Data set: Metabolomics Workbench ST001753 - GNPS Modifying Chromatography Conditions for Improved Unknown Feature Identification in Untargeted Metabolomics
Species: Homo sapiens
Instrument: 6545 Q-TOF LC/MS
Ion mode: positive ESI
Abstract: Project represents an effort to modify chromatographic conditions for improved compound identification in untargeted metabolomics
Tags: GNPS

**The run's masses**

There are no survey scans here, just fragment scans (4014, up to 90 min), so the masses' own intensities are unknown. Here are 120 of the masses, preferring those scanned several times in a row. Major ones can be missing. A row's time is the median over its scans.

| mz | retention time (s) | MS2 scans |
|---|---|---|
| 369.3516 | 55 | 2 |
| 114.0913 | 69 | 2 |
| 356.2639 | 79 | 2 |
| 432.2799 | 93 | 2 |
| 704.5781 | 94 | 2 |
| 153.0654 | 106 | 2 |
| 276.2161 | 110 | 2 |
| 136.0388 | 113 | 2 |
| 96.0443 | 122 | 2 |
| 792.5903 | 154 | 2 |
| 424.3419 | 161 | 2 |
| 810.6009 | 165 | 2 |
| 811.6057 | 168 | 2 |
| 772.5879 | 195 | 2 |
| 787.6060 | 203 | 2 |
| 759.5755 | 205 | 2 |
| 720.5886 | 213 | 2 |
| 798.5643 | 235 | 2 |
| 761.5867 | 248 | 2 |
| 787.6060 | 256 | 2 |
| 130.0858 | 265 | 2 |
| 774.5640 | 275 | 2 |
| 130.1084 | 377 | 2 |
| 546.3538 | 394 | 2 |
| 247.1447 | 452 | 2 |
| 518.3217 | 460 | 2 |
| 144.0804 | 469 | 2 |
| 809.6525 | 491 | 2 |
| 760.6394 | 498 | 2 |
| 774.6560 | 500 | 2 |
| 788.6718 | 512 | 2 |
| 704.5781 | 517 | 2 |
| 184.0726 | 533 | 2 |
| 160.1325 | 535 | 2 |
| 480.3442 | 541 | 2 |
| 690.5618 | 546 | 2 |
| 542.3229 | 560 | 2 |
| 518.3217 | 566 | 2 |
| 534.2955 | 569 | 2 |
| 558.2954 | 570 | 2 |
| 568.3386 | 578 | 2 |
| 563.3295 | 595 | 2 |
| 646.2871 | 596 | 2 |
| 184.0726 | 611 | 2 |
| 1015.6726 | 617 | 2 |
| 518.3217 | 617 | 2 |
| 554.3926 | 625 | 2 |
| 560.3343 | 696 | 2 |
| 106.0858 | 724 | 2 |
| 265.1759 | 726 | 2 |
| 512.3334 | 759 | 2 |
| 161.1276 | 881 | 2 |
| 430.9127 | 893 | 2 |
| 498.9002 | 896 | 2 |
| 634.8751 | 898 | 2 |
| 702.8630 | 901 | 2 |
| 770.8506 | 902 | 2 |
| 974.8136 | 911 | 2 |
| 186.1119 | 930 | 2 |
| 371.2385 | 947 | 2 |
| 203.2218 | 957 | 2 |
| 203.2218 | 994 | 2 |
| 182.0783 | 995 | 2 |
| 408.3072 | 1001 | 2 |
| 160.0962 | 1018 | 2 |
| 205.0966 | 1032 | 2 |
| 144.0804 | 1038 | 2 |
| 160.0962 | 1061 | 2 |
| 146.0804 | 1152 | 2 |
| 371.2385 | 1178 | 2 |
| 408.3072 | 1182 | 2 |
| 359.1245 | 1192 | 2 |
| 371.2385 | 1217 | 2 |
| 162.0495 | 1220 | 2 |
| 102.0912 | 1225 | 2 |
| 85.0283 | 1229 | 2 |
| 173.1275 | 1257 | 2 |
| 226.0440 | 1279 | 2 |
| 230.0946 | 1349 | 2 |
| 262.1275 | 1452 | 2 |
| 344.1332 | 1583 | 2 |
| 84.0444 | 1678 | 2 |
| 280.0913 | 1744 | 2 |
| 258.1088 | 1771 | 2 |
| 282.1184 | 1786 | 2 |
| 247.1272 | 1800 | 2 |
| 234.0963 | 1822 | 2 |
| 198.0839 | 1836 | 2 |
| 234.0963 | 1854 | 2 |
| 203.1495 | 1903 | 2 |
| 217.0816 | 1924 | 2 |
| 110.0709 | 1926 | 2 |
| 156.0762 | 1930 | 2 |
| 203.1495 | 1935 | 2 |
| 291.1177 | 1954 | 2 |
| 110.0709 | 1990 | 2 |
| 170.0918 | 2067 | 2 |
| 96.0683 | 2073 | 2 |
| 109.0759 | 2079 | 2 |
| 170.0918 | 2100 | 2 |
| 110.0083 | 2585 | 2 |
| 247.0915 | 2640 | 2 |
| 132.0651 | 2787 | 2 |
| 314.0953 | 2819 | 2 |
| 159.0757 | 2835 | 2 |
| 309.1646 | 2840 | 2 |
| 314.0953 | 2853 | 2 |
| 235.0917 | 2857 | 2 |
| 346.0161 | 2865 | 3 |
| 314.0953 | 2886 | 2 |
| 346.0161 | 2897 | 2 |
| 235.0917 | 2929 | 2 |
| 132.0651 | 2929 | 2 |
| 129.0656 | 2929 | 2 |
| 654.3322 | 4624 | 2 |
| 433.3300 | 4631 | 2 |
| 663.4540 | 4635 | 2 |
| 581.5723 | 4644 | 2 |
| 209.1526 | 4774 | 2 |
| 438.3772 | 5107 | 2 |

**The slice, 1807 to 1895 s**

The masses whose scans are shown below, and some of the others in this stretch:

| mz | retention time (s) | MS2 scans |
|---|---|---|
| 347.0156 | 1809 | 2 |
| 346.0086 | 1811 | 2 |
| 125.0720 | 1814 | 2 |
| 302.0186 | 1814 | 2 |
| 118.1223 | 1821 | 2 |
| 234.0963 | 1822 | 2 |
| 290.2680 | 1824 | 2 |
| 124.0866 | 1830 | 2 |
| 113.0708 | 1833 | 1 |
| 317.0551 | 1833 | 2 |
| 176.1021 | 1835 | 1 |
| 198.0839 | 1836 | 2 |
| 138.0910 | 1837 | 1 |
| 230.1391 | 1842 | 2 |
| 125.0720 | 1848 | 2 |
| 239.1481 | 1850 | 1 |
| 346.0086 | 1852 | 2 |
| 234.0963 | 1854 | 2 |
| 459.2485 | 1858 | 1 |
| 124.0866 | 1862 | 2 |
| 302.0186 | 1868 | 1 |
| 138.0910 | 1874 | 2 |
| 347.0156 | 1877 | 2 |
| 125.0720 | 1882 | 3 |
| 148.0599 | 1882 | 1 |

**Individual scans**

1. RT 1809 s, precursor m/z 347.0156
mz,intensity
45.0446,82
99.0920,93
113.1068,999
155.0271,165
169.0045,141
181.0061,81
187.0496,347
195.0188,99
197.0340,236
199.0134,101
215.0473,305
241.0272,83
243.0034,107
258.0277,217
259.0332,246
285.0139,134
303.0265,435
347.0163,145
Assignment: Precursor loses CO2 to 303.0265. Low-mass fragments fit 113.1068 C6H13N2+, 99.0920 C5H11N2+. Formula candidates: C9H14N2NaO7P2+ 0.09.

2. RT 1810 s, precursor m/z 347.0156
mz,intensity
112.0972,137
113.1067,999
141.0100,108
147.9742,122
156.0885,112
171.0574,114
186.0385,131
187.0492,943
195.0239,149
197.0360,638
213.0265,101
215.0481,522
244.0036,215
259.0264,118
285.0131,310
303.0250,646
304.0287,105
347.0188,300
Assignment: Precursor loses CO2 to 303.0250. Low-mass fragments fit 113.1067 C6H13N2+.

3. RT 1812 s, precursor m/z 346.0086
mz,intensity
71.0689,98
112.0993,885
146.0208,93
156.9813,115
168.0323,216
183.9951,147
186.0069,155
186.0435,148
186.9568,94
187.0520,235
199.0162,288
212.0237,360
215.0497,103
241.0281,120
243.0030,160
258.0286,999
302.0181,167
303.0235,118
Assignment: Precursor loses CO2 to 302.0181.

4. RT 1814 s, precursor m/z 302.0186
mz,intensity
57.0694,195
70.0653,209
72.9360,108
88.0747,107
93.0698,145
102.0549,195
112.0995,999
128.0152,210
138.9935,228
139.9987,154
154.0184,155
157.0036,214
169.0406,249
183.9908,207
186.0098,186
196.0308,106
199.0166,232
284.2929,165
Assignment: Low-mass fragments fit 102.0549 C4H8NO2+, 93.0698 C7H9+, 88.0747 C4H10NO+, 70.0653 C4H8N+, 57.0694 C4H9+.

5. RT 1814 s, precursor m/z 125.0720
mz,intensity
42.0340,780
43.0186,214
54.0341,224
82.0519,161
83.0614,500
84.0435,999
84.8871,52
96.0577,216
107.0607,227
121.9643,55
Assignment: Precursor loses H2O to 107.0607, C2H2O to 83.0614. Low-mass fragments fit 84.0435 C4H6NO+, 54.0341 C3H4N+, 43.0186 C2H3O+, 42.0340 C2H4N+.

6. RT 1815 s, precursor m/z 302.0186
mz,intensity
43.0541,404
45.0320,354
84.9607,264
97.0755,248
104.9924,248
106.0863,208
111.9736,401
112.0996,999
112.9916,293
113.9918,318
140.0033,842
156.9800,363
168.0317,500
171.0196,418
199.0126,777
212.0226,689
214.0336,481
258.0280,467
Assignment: Precursor loses CO2 to 258.0280. Low-mass fragments fit 97.0755 C5H9N2+, 43.0541 C3H7+.

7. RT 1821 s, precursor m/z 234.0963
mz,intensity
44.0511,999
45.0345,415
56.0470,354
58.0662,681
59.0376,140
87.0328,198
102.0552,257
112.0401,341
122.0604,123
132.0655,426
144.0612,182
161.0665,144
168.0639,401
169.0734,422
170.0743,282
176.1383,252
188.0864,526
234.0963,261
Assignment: The ion is C9H16NO6+. A better scan would help confirm this.

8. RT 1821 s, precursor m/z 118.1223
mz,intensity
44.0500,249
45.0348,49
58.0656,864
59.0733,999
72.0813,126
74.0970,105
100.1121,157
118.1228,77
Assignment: Likely N,N-Diethylethanolamine, CCN(CC)CCO (C6H15NO, [M+H]+). Likely class: Organonitrogen compounds.
Candidates for C6H15NO [M+H]+, with the chance of each:
0.80 N,N-Diethylethanolamine, CCN(CC)CCO
0.20 other
Assigned peaks:
44.0500 C2H6N+ (loss of C4H10O)
58.0656 C3H8N+ (loss of C3H8O)
72.0813 C4H10N+ (loss of C2H6O)
74.0970 C4H12N+ (loss of C2H4O)
100.1121 C6H14N+ (loss of H2O)
118.1228 C6H16NO+ precursor

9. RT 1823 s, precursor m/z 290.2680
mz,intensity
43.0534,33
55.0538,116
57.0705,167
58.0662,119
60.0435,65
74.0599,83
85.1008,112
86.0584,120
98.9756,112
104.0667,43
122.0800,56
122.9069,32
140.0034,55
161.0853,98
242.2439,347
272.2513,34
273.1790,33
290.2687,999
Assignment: C16H36NO3+; most likely C16H35NO3 as [M+H]+. No structure assigned.

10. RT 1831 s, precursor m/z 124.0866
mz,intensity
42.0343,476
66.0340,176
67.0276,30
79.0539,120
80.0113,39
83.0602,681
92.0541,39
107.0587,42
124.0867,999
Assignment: The ion is C6H10N3+.
Assigned peaks:
42.0343 C2H4N+ (loss of C4H6N2)
66.0340 C4H4N+ (loss of C2H6N2)
83.0602 C4H7N2+ (loss of C2H3N)
124.0867 C6H10N3+ precursor

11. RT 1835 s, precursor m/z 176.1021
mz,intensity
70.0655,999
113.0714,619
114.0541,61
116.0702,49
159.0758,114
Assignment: [M+H]+ of Citrulline (C6H13N3O3); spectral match. N(CCCC(N)C(=O)O)C(=N)O.
Assigned peaks:
70.0655 C4H8N+
113.0714 C5H9N2O+ (loss of CH5NO2)
114.0541 C5H8NO2+ (loss of CH6N2O)
116.0702 C5H10NO2+ (*CCCC(N)C(=O)O)
159.0758 C6H11N2O3+ (loss of NH3)

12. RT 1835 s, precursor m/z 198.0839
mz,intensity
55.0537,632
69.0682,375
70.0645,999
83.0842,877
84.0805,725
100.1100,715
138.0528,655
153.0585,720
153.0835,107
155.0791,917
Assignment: Comes out with scan 11, and together they fit one molecule, C6H13N3O3, as [M+H]+ there and [M+Na]+ here. So this ion is probably C6H13N3NaO3+.
Candidates for C6H13N3O3 [M+Na]+, with the chance of each:
0.12 Citrulline, NC(=O)NCCCC(N)C(=O)O
0.88 other
Assigned peaks:
55.0537 C4H7+
70.0645 C4H8N+
84.0805 C5H10N+
138.0528 C5H9NNaO2+ (loss of CH4N2O)
155.0791 C5H12N2NaO2+ (loss of HNCO)

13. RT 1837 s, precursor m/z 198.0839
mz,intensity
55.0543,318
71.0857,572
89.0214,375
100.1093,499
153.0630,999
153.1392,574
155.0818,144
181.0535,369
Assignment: Elutes with scan 11, and together they fit one molecule, C6H13N3O3, as [M+H]+ there and [M+Na]+ here. That would make the ion C6H13N3NaO3+.
Assigned peaks:
55.0543 C4H7+
71.0857 C5H11+
153.0630 C5H10N2NaO2+ (loss of CH3NO)

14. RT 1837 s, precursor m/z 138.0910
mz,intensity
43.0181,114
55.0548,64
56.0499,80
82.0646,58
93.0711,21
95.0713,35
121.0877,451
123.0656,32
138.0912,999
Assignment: The ion is C8H12NO+.
Candidates, with the chance of each:
0.24 2,4,6-Trimethylpyridine 1-oxide, Cc1cc(C)[n+]([O-])c(C)c1 as [M+H]+
0.13 1-hydroxy-2,4,5-trimethylpyridin-1-ium, Cc1cc(C)[n+](O)cc1C as [M]+
0.09 1-hydroxy-2,3,6-trimethylpyridin-1-ium, Cc1ccc(C)[n+](O)c1C as [M]+
0.07 1-hydroxy-2,3,4-trimethylpyridin-1-ium, Cc1cc[n+](O)c(C)c1C as [M]+
0.04 2,3,5-trimethyl-1-oxidopyridin-1-ium, Cc1cc(C)c(C)[n+]([O-])c1 as [M+H]+
0.43 other
Assigned peaks:
43.0181 C2H3O+ (loss of C6H9N)
55.0548 C4H7+ (loss of C4H5NO)
56.0499 C3H6N+ (loss of C5H6O)
82.0646 C5H8N+ (loss of C3H4O)
121.0877 C8H11N+•
138.0912 C8H12NO+ precursor

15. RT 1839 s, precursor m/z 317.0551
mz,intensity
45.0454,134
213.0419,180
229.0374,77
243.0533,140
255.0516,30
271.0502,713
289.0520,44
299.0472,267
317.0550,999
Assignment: Precursor loses CH2O2 to 271.0502. Formula candidates: C15H10FN2O5+ 0.79. The first would be C15H9FN2O5 as [M+H]+. If C15H10FN2O5+: peaks explained: 299.0472 C15H8FN2O4+, 271.0502 C14H8FN2O3+.

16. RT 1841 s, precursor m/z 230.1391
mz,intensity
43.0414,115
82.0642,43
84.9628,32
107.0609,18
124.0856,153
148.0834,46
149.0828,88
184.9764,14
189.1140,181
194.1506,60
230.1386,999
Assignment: The ion is C12H16N5+. Likely class: Diazines.
Assigned peaks:
82.0642 C5H8N+
107.0609 C6H7N2+
149.0828 C7H9N4+ (loss of C5H7N)
189.1140 C10H13N4+ (loss of C2H3N)
230.1386 C12H16N5+ precursor

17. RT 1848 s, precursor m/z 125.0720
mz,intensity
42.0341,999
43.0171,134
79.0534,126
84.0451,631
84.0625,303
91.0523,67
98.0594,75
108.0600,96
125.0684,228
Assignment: The ion is C6H9N2O+.
Assigned peaks:
42.0341 C2H4N+ (loss of C4H5NO)
43.0171 C2H3O+ (loss of C4H6N2)
84.0451 C4H6NO+ (loss of C2H3N)
98.0594 C5H8NO+ (loss of HCN)

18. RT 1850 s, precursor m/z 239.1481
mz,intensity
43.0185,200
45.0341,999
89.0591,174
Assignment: [M+H]+ of C10H22O6; a weak lead is pentaethylene glycol, OCCOCCOCCOCCOCCO or something close to it.
Candidates for C10H22O6 [M+H]+, with the chance of each:
0.26 pentaethylene glycol, OCCOCCOCCOCCOCCO
0.74 other
Assigned peaks:
43.0185 C2H3O+
45.0341 C2H5O+
89.0591 C4H9O2+

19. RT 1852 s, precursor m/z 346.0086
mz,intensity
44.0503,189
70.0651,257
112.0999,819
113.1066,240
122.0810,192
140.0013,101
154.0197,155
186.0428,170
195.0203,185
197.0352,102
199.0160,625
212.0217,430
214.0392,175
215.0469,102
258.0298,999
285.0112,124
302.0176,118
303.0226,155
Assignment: Precursor loses CO2 to 302.0176. Low-mass fragments fit 122.0810 C4H12NO3+, 113.1066 C6H13N2+, 70.0651 C4H8N+, 44.0503 C2H6N+.

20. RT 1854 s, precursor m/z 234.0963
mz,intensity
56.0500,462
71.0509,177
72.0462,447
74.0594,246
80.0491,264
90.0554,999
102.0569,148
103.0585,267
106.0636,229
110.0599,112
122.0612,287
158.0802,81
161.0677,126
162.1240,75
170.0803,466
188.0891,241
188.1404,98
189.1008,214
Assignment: The ion is C9H16NO6+.
Assigned peaks:
56.0500 C3H6N+
74.0594 C3H8NO+
80.0491 C5H6N+
90.0554 C3H8NO2+
110.0599 C6H8NO+
158.0802 C7H12NO3+ (loss of C2H4O3)
170.0803 C8H12NO3+ (loss of CH2O2 + H2O)

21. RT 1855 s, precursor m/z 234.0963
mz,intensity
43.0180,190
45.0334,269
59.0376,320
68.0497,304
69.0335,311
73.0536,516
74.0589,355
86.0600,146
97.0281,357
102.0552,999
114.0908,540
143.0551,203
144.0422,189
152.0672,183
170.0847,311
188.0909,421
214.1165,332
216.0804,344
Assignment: C9H16NO6+; most likely C9H15NO6 as [M+H]+. No structure assigned. Likely class: Carboxylic acids and derivatives.
Assigned peaks:
43.0180 C2H3O+
45.0334 C2H5O+
68.0497 C4H6N+
69.0335 C4H5O+
74.0589 C3H8NO+
86.0600 C4H8NO+
97.0281 C5H5O2+
102.0552 C4H8NO2+
114.0908 C6H12NO+
188.0909 C8H14NO4+ (loss of CH2O2)

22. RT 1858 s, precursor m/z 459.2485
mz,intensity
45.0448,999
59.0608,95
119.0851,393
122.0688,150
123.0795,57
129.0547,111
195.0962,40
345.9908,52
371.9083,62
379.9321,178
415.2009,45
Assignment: Low-mass fragments fit 129.0547 C6H9O3+, 119.0851 C9H11+, 59.0608 C2H7N2+. Formula candidates: C25H35N2O6+ 0.19.

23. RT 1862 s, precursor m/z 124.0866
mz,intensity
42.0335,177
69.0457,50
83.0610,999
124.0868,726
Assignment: The ion is C6H10N3+.
Assigned peaks:
42.0335 C2H4N+ (loss of C4H6N2)
83.0610 C4H7N2+ (loss of C2H3N)
124.0868 C6H10N3+ precursor

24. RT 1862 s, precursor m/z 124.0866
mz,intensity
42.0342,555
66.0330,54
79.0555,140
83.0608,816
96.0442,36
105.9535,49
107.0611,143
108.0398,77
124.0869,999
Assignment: The ion is C6H10N3+.
Assigned peaks:
42.0342 C2H4N+ (loss of C4H6N2)
66.0330 C4H4N+ (loss of C2H6N2)
83.0608 C4H7N2+ (loss of C2H3N)
107.0611 C6H7N2+ (loss of NH3)
124.0869 C6H10N3+ precursor

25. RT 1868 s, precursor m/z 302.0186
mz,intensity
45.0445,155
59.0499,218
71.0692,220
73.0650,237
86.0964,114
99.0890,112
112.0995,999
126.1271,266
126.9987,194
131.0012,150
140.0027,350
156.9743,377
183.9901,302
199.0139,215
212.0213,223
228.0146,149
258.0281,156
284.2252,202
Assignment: Precursor loses CO2 to 258.0281. Low-mass fragments fit 86.0964 C5H12N+, 73.0650 C4H9O+, 59.0499 C3H7O+.

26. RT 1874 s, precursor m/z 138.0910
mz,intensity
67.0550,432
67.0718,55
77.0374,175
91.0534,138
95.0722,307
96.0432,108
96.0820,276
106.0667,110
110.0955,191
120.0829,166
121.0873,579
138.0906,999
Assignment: C8H12NO+; most likely C8H11NO as [M+H]+. No structure assigned.
Candidates, with the chance of each:
0.24 2,4,6-Trimethylpyridine 1-oxide, Cc1cc(C)[n+]([O-])c(C)c1 as [M+H]+
0.13 1-hydroxy-2,4,5-trimethylpyridin-1-ium, Cc1cc(C)[n+](O)cc1C as [M]+
0.09 1-hydroxy-2,3,6-trimethylpyridin-1-ium, Cc1ccc(C)[n+](O)c1C as [M]+
0.07 1-hydroxy-2,3,4-trimethylpyridin-1-ium, Cc1cc[n+](O)c(C)c1C as [M]+
0.04 2,3,5-trimethyl-1-oxidopyridin-1-ium, Cc1cc(C)c(C)[n+]([O-])c1 as [M+H]+
0.43 other
Assigned peaks:
67.0550 C5H7+ (loss of C3H5NO)
77.0374 C6H5+ (loss of C2H7NO)
91.0534 C7H7+ (loss of CH5NO)
96.0432 C5H6NO+ (loss of C3H6)
110.0955 C7H12N+ (loss of CO)
138.0906 C8H12NO+ precursor

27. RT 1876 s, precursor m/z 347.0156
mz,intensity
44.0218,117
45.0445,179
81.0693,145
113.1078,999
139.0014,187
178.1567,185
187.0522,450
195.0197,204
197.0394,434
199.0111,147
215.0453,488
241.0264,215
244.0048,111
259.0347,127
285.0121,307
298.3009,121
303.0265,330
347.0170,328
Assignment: Precursor loses CO2 to 303.0265. Low-mass fragments fit 113.1078 C6H13N2+, 81.0693 C6H9+.

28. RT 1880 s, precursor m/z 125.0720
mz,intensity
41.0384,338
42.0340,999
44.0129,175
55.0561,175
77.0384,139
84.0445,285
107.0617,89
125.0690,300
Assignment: C6H9N2O+; most likely C6H8N2O as [M+H]+. No structure assigned.
Candidates for C6H8N2O [M+H]+, with the chance of each:
0.14 2,4-dimethyl-1H-pyrimidin-6-one, Cc1cc(=O)[nH]c(C)n1
0.09 2,5-dimethyl-5H-pyrimidin-4-one, CC1=NC(=O)C(C)C=N1
0.06 5-methyl-7,7a-dihydroimidazo[5,1-b][1,3]oxazole, CC1=NCC2OC=CN12
0.05 7-methyl-1,4-dihydro-1,4-diazepin-5-one, CC1=CC(=O)NC=CN1
0.66 other
Assigned peaks:
41.0384 C3H5+ (loss of C3H4N2O)
42.0340 C2H4N+ (loss of C4H5NO)
44.0129 CH2NO+ (loss of C5H7N)
84.0445 C4H6NO+ (loss of C2H3N)

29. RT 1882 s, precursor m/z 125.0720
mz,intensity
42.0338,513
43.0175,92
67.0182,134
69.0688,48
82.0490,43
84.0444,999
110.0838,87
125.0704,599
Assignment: The ion is C6H9N2O+.
Assigned peaks:
42.0338 C2H4N+ (loss of C4H5NO)
43.0175 C2H3O+ (loss of C4H6N2)
67.0182 C4H3O+ (loss of C2H6N2)
69.0688 C5H9+ (loss of CN2O)
84.0444 C4H6NO+ (loss of C2H3N)
125.0704 C6H9N2O+ precursor

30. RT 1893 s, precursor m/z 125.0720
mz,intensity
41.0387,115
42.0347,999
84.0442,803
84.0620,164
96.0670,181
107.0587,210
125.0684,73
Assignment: The ion is C6H9N2O+.
Assigned peaks:
41.0387 C3H5+ (loss of C3H4N2O)
42.0347 C2H4N+ (loss of C4H5NO)
84.0442 C4H6NO+ (loss of C2H3N)

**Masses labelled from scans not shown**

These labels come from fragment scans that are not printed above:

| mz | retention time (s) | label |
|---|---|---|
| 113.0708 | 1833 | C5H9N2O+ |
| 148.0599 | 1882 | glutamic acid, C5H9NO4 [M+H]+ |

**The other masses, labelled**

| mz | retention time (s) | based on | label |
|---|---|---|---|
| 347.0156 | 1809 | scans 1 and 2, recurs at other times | unlabelled (perhaps background, or a peak's tail) |
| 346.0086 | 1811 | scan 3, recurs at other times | unlabelled (perhaps background, or a peak's tail) |
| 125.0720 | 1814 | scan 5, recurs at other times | unlabelled (perhaps background, or a peak's tail) |
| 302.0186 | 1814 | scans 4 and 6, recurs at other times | unlabelled (perhaps background, or a peak's tail) |
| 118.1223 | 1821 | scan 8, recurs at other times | likely N,N-Diethylethanolamine, C6H15NO [M+H]+, usually a lab contaminant (perhaps background, or a peak's tail) |
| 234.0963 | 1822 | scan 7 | probably C9H16NO6+ |
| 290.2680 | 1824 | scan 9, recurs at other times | probably C16H35NO3 [M+H]+ (perhaps background, or a peak's tail) |
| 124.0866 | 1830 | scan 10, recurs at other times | C6H10N3+ (perhaps background, or a peak's tail) |
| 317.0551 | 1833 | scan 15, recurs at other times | unlabelled (perhaps background, or a peak's tail) |
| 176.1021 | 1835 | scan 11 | putatively Citrulline, C6H13N3O3 [M+H]+ |
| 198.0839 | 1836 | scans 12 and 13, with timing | probably [M+Na]+ of the molecule that gives 176.1021 (putatively Citrulline) |
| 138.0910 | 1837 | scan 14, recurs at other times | C8H12NO+ (perhaps background, or a peak's tail) |
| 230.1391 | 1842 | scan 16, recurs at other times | C12H16N5+ (perhaps background, or a peak's tail) |
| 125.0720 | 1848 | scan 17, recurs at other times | C6H9N2O+ (perhaps background, or a peak's tail) |
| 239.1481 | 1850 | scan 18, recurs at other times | tentatively pentaethylene glycol or an isomer, C10H22O6 [M+H]+, usually a lab contaminant (perhaps background, or a peak's tail) |
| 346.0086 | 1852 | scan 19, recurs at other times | unlabelled (perhaps background, or a peak's tail) |
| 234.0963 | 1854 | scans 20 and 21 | probably C9H15NO6 [M+H]+ |
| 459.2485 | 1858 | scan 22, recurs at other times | unlabelled (perhaps background, or a peak's tail) |
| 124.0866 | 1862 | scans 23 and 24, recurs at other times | C6H10N3+ (perhaps background, or a peak's tail) |
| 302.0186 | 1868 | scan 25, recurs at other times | unlabelled (perhaps background, or a peak's tail) |
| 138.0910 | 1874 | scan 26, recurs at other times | probably C8H11NO [M+H]+ (perhaps background, or a peak's tail) |
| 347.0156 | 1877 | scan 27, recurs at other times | unlabelled (perhaps background, or a peak's tail) |
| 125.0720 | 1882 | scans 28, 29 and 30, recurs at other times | probably C6H8N2O [M+H]+ (perhaps background, or a peak's tail) |

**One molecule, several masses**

- At 1835 s, 2 masses probably come from one molecule, putatively Citrulline (C6H13N3O3): 176.1021 [M+H]+ and 198.0839 [M+Na]+.